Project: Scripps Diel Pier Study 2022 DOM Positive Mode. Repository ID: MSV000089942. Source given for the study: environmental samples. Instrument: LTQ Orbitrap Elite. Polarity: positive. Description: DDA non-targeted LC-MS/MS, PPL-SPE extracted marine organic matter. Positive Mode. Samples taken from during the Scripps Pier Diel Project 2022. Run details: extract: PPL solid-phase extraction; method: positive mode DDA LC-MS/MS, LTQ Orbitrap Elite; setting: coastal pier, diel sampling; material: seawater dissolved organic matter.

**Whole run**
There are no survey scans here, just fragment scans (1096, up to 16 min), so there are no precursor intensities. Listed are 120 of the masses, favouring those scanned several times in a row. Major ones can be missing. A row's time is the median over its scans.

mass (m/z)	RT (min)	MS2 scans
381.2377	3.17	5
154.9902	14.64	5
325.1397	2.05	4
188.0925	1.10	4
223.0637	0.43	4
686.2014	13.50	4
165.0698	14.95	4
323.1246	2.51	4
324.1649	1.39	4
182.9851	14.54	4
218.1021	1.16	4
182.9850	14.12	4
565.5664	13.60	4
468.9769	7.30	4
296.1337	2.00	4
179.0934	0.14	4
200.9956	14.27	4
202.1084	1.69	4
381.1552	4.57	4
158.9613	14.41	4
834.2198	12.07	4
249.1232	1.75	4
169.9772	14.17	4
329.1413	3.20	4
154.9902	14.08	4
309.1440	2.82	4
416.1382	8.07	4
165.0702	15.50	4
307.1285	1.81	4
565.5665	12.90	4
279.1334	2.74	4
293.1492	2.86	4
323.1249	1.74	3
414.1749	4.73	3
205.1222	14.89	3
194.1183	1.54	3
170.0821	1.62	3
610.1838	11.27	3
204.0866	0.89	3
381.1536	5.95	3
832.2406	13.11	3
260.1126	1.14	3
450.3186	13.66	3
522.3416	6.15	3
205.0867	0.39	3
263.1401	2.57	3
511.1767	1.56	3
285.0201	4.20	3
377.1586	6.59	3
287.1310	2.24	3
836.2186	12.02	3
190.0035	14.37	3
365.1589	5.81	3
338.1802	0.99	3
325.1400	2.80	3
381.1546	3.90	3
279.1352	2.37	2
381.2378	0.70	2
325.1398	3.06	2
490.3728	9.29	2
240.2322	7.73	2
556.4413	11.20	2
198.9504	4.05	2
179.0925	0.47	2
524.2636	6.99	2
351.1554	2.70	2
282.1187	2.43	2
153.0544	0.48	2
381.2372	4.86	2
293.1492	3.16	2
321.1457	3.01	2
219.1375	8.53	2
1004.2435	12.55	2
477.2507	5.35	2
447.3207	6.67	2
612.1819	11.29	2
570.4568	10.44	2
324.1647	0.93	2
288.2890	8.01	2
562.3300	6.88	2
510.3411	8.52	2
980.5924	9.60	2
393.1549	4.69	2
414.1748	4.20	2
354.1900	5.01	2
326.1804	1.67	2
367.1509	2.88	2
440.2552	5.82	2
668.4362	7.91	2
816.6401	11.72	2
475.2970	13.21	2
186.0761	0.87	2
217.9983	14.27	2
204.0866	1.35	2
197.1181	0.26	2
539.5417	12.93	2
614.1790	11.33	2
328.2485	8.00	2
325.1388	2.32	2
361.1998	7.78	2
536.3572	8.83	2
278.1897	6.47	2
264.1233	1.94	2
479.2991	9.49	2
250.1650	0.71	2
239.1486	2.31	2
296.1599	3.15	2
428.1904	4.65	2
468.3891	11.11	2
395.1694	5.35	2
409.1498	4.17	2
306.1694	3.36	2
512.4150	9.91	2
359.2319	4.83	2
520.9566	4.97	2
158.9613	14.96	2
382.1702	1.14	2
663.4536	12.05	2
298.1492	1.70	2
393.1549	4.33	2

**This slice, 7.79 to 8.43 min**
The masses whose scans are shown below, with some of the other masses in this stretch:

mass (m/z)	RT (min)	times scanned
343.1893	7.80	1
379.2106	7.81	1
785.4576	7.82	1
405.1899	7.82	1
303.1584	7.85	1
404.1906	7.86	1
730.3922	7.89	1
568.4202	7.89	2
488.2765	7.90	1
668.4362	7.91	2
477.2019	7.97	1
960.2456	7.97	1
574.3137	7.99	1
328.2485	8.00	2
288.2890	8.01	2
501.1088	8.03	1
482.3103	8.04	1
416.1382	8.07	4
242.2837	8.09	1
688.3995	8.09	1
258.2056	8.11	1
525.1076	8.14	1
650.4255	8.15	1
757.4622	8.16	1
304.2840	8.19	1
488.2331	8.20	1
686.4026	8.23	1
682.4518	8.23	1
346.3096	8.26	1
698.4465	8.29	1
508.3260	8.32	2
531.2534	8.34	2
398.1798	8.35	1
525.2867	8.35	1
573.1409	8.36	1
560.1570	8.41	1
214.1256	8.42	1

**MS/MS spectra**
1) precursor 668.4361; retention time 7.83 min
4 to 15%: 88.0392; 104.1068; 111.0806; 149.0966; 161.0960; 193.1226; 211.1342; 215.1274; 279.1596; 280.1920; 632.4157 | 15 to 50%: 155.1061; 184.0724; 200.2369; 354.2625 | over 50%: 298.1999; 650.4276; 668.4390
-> Neutral losses: 2 H2O to 632.4157. Fragments with one fitting formula: 155.1061 C9H15O2+, 111.0806 C7H11O+, 104.1068 C5H14NO+, 88.0392 C3H6NO2+. Often a marker: 104.1068 (choline); isomers are possible. Formula: undetermined. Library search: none.

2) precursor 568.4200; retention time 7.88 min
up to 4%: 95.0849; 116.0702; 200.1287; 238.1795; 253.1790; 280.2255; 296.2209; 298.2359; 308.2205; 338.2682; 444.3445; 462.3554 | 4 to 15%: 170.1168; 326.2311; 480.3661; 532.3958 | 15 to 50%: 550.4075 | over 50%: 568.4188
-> Tentative composition C32H58NO7+. (p = 0.82).
Peak assignments: 170.1168 C9H16NO2+ | 280.2255 C17H30NO2+ | 298.2359 C17H32NO3+ | 308.2205 C18H30NO3+ | 326.2311 C18H32NO4+ | 462.3554 C28H48NO4+ | 480.3661 C28H50NO5+ (C4H8O2 lost) | 532.3958 C32H54NO5+ (2 H2O lost) | 550.4075 C32H56NO6+ (H2O lost) | 568.4188 C32H58NO7+ (precursor)

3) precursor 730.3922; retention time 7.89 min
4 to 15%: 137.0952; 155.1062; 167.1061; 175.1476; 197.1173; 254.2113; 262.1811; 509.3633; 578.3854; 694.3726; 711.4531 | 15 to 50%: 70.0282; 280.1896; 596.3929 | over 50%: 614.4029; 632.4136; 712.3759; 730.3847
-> Neutral losses: H3PO4 to 632.4136. Fragments with one fitting formula: 155.1062 C9H15O2+, 70.0282 C3H4NO+. Formula: undetermined. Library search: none.

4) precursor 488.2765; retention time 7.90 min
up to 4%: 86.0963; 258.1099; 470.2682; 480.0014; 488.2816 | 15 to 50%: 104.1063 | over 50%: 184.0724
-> Fragments are those of a lysophosphatidylcholine. Mass fits LPC 16:4, C24H42NO7P, as [M+H]+.
Peak assignments: 104.1063 C5H14NO+ | 184.0724 C5H15NO4P+

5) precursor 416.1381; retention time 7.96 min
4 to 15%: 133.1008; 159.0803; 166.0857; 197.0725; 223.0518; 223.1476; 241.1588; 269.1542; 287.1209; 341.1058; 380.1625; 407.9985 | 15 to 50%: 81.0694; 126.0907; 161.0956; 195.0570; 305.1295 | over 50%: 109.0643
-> Tentative composition C20H28Cl2NO4+. (p = 0.62).
Peak assignments: 81.0694 C6H9+ | 109.0643 C7H9O+ | 126.0907 C7H12NO+ | 133.1008 C10H13+ | 159.0803 C11H11O+ | 161.0956 C11H13O+ | 166.0857 C9H12NO2+ | 195.0570 C11H12ClO+ | 197.0725 C11H14ClO+ | 223.0518 C12H12ClO2+ | 223.1476 C17H19+ | 241.1588 C17H21O+ | 305.1295 C18H22ClO2+ | 341.1058 C18H23Cl2O2+ (C2H5NO2 lost) | 380.1625 C20H27ClNO4+ (HCl lost)

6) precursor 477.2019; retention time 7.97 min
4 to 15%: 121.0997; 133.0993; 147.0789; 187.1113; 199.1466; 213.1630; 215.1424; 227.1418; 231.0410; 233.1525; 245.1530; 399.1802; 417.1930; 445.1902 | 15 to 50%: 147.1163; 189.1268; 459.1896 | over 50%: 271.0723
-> Neutral losses: H2O to 459.1896. Fragments with one fitting formula: 147.1163 C11H15+. Formula: undetermined. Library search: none.

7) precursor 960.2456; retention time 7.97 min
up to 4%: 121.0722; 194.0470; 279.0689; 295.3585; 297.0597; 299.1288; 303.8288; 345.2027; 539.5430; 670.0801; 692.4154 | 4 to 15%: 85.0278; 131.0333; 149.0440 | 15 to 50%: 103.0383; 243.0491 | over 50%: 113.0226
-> Tentative composition C36H50NO29+. (p = 0.64).
Peak assignments: 85.0278 C4H5O2+ | 103.0383 C4H7O3+ | 113.0226 C5H5O3+ | 131.0333 C5H7O4+ | 149.0440 C5H9O5+ | 243.0491 C10H11O7+

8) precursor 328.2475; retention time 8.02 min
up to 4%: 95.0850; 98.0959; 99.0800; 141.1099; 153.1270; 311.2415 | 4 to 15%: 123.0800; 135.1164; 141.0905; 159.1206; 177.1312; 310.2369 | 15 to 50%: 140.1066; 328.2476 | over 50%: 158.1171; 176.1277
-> [M+H]+ of C18H33NO4; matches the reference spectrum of C1CCCCCC(=O)NC(CC(C)C)C(O)CC(=O)OC(C)C1.
Peak assignments: 123.0800 C8H11O+ | 135.1164 C10H15+ | 140.1066 C8H14NO+ | 158.1171 C8H16NO2+ | 176.1277 C8H18NO3+ | 310.2369 C18H32NO3+ (H2O lost) | 328.2476 C18H34NO4+ (precursor)

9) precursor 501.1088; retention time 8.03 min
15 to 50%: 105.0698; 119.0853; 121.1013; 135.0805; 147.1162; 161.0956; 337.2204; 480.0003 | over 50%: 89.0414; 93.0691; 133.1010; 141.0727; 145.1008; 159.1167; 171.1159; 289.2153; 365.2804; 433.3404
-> Fragments with one fitting formula: 171.1159 C13H15+, 159.1167 C12H15+, 147.1162 C11H15+, 145.1008 C11H13+, 135.0805 C9H11O+, 133.1010 C10H13+, 121.1013 C9H13+, 119.0853 C9H11+, 105.0698 C8H9+, 93.0691 C7H9+. Formula: undetermined. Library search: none.

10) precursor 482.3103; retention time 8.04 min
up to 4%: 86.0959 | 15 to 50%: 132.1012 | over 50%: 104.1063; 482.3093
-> [M+H]+ of C26H43NO7; a weak lead is CCC=CCC=CCC=CCC=CCCC(=O)OCC(O)COC(OCC[N+](C)(C)C)C(=O)[O-] or something close to it. (p = 0.51).
Peak assignments: 104.1063 C5H14NO+ | 132.1012 C6H14NO2+ | 482.3093 C26H44NO7+ (precursor)

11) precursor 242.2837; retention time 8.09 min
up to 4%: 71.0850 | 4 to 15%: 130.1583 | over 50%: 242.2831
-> The ion is C16H36N+. This scan alone may not settle the call. (p = 0.93).
Peak assignments: 71.0850 C5H11+ | 130.1583 C8H20N+ | 242.2831 C16H36N+ (precursor)

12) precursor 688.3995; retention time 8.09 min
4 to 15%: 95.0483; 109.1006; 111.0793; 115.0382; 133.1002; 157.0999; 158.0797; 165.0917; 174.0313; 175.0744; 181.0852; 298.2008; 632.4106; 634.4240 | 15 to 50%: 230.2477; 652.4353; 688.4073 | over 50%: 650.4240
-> Fragments with one fitting formula: 157.0999 C12H13+, 109.1006 C8H13+. Formula: undetermined. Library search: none.

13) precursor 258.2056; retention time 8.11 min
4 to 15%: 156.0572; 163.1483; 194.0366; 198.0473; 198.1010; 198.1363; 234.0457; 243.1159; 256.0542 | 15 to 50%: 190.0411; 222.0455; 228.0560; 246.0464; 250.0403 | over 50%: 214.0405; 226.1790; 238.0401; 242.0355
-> The ion is C14H28NO3+. This scan alone may not settle the call.

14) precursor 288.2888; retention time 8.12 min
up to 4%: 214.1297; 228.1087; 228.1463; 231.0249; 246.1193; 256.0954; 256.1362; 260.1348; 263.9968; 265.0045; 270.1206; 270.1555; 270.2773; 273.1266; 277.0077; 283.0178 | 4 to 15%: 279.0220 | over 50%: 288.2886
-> Tentative composition C17H38NO2+.

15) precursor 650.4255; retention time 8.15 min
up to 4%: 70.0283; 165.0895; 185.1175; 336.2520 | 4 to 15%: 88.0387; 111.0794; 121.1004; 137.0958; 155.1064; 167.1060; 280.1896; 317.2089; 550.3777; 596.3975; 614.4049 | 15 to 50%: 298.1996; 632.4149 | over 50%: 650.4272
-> Neutral losses: H2O to 632.4149, 2 H2O to 614.4049. Fragments with one fitting formula: 155.1064 C9H15O2+, 137.0958 C9H13O+, 121.1004 C9H13+, 88.0387 C3H6NO2+, 70.0283 C3H4NO+. Formula: undetermined. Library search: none.

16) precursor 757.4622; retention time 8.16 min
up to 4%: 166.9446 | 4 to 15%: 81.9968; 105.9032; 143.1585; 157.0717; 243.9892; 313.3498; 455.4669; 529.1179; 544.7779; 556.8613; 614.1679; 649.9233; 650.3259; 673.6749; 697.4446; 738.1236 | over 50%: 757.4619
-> Tentative composition C42H65N2O10+. This scan alone may not settle the call.

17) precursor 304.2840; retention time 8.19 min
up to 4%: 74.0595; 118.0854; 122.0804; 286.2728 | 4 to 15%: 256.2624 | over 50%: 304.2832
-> [M+H]+ of C17H37NO3; a weak lead is N,N-bis(2-hydroxyethyl)tridecan-1-amine oxide, CCCCCCCCCCCCC[N+]([O-])(CCO)CCO or something close to it. (p = 0.68).
Peak assignments: 74.0595 C3H8NO+ | 118.0854 C5H12NO2+ | 122.0804 C4H12NO3+ | 256.2624 C16H34NO+ (CH4O2 lost) | 286.2728 C17H36NO2+ (H2O lost) | 304.2832 C17H38NO3+ (precursor)

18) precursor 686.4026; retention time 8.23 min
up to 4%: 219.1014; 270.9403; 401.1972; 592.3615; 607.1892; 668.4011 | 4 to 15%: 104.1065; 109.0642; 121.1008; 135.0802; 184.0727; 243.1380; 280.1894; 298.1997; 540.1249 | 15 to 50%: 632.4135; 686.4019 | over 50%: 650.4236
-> Neutral losses: HCl to 650.4236. Fragments with one fitting formula: 104.1065 C5H14NO+. Formula: undetermined. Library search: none.

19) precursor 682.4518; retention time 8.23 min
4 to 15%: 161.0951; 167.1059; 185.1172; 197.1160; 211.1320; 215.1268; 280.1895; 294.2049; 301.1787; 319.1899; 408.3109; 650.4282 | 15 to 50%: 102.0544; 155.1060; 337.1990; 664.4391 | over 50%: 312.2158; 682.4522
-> Formula only (level 4): ion C37H64NO10+; adduct uncertain.
Peak assignments: 102.0544 C4H8NO2+ | 155.1060 C9H15O2+ | 161.0951 C11H13O+ | 167.1059 C10H15O2+ | 185.1172 C10H17O3+ | 197.1160 C11H17O3+ | 211.1320 C12H19O3+ | 215.1268 C11H19O4+ | 280.1895 C16H26NO3+ | 294.2049 C17H28NO3+ | 301.1787 C19H25O3+ | 312.2158 C17H30NO4+ | 319.1899 C19H27O4+ | 337.1990 C19H29O5+ | 408.3109 C24H42NO4+ | 664.4391 C37H62NO9+ (H2O lost) | 682.4522 C37H64NO10+ (precursor)

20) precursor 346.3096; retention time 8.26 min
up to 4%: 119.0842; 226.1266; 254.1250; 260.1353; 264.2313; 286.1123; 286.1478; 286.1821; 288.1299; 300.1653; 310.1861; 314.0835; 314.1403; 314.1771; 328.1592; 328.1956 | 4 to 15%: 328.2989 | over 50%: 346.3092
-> Tentative composition C23H40NO+. This scan alone may not settle the call.

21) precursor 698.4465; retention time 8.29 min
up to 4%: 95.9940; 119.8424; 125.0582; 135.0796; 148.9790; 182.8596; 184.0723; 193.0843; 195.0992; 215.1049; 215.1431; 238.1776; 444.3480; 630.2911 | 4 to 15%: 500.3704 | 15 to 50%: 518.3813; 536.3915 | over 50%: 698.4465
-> Tentative composition C37H64NO11+. (p = 0.57).
Peak assignments: 125.0582 C7H9O2+ | 135.0796 C9H11O+ | 193.0843 C11H13O3+ | 215.1049 C14H15O2+ | 215.1431 C15H19O+ | 500.3704 C31H50NO4+ | 518.3813 C31H52NO5+ | 536.3915 C31H54NO6+ | 698.4465 C37H64NO11+ (precursor)

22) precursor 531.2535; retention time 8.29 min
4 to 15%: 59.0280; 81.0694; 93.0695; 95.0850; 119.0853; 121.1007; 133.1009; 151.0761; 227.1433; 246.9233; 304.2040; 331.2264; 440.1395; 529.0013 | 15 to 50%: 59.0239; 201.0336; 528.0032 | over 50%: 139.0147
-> Fragments with one fitting formula: 133.1009 C10H13+, 121.1007 C9H13+, 119.0853 C9H11+, 95.0850 C7H11+, 93.0695 C7H9+, 81.0694 C6H9+. Formula: undetermined. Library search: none.

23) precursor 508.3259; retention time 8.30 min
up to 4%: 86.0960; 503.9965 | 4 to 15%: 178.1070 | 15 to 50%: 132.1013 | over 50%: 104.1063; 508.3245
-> Likely CCC=CCC=CCC=CCC=CCC=CCC(=O)OCC(O)COC(OCC[N+](C)(C)C)C(=O)[O-] or a close isomer (C28H45NO7, [M+H]+). (p = 0.71).
Peak assignments: 104.1063 C5H14NO+ | 132.1013 C6H14NO2+ | 178.1070 C7H16NO4+ | 508.3245 C28H46NO7+ (precursor)

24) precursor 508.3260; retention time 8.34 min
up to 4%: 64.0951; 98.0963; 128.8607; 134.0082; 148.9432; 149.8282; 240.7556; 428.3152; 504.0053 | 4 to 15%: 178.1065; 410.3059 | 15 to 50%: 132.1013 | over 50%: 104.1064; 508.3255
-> [M+H]+ of C28H45NO7; a weak lead is CCC=CCC=CCC=CCC=CCC=CCC(=O)OCC(O)COC(OCC[N+](C)(C)C)C(=O)[O-] or something close to it. (p = 0.70).
Peak assignments: 104.1064 C5H14NO+ | 132.1013 C6H14NO2+ | 178.1065 C7H16NO4+ | 508.3255 C28H46NO7+ (precursor)

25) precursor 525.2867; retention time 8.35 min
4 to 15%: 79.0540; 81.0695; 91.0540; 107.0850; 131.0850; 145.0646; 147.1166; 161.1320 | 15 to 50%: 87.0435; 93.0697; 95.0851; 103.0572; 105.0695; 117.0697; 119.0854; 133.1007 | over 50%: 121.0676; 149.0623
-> Tentative formulas, best first: C28H45O7S+, score 0.74. The first would be C28H44O7S as [M+H]+. If C28H45O7S+: assigned ions: 161.1320 C12H17+, 149.0623 C6H13O2S+, 147.1166 C11H15+, 145.0646 C10H9O+, 133.1007 C10H13+, 131.0850 C10H11+, 121.0676 C5H13OS+, 119.0854 C9H11+, 117.0697 C9H9+, 107.0850 C8H11+, 105.0695 C8H9+, 103.0572 C5H11S+, 95.0851 C7H11+, 93.0697 C7H9+, 91.0540 C7H7+, 87.0435 C4H7O2+, 81.0695 C6H9+, 79.0540 C6H7+. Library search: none.

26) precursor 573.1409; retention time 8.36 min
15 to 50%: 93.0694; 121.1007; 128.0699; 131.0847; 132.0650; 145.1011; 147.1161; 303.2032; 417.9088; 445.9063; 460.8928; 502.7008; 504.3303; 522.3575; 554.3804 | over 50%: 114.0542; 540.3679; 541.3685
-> Fragments with one fitting formula: 147.1161 C11H15+, 145.1011 C11H13+, 132.0650 C5H10NO3+, 131.0847 C10H11+, 121.1007 C9H13+, 114.0542 C5H8NO2+, 93.0694 C7H9+. Formula: undetermined. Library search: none.

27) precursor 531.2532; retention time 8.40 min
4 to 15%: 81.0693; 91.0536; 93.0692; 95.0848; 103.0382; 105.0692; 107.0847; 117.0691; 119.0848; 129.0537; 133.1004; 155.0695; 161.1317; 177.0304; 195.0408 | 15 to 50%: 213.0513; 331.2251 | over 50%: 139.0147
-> Fragments with one fitting formula: 161.1317 C12H17+, 155.0695 C8H11O3+, 133.1004 C10H13+, 119.0848 C9H11+, 117.0691 C9H9+, 107.0847 C8H11+, 105.0692 C8H9+, 103.0382 C4H7O3+, 95.0848 C7H11+, 93.0692 C7H9+, 91.0536 C7H7+, 81.0693 C6H9+. Tentative formulas, best first: C27H40NaO9+, score 0.12. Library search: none.

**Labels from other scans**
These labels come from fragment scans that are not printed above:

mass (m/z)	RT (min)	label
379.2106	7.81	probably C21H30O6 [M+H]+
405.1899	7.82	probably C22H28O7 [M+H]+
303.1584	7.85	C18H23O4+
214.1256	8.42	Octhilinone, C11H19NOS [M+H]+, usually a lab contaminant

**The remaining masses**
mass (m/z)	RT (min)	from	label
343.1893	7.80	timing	probably [M+H-2H2O]+ of the molecule that gives 379.2106 (C21H30O6)
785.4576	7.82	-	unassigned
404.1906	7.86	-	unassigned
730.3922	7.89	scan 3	unassigned
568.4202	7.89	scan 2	tentatively C32H58NO7+
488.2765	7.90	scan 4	LPC 16:4, C24H42NO7P [M+H]+
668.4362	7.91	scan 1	unassigned
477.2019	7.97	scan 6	unassigned
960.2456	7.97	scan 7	tentatively C36H50NO29+
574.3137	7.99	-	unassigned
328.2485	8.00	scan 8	putatively CC(C)CC1NC(=O)CCCCCCCC(C)OC(=O)CC1O, C18H33NO4 [M+H]+
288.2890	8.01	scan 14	tentatively C17H38NO2+
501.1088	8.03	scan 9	unassigned
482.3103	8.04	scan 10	tentatively CCC=CCC=CCC=CCC=CCCC(=O)OCC(O)COC(OCC[N+](C)(C)C)C(=O)[O-] or an isomer, C26H43NO7 [M+H]+
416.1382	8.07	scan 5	tentatively C20H28Cl2NO4+
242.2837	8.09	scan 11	probably C16H36N+
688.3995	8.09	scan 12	unassigned
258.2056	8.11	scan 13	probably C14H28NO3+
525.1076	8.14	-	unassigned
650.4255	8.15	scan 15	unassigned
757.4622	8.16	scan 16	tentatively C42H65N2O10+
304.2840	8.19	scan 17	tentatively N,N-bis(2-hydroxyethyl)tridecan-1-amine oxide or an isomer, C17H37NO3 [M+H]+, usually a lab contaminant
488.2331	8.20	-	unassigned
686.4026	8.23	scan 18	unassigned
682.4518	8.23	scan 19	C37H64NO10+
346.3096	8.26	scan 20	tentatively C23H40NO+
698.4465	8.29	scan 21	tentatively C37H64NO11+
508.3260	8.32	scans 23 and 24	likely CCC=CCC=CCC=CCC=CCC=CCC(=O)OCC(O)COC(OCC[N+](C)(C)C)C(=O)[O-] or an isomer, C28H45NO7 [M+H]+
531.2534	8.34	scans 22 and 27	unassigned
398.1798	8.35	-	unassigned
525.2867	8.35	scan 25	unassigned
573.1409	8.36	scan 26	unassigned
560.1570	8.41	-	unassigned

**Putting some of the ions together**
- At 7.81 min, 2 masses probably come from one molecule, C21H30O6: 379.2106 [M+H]+ and 343.1893 [M+H-2H2O]+.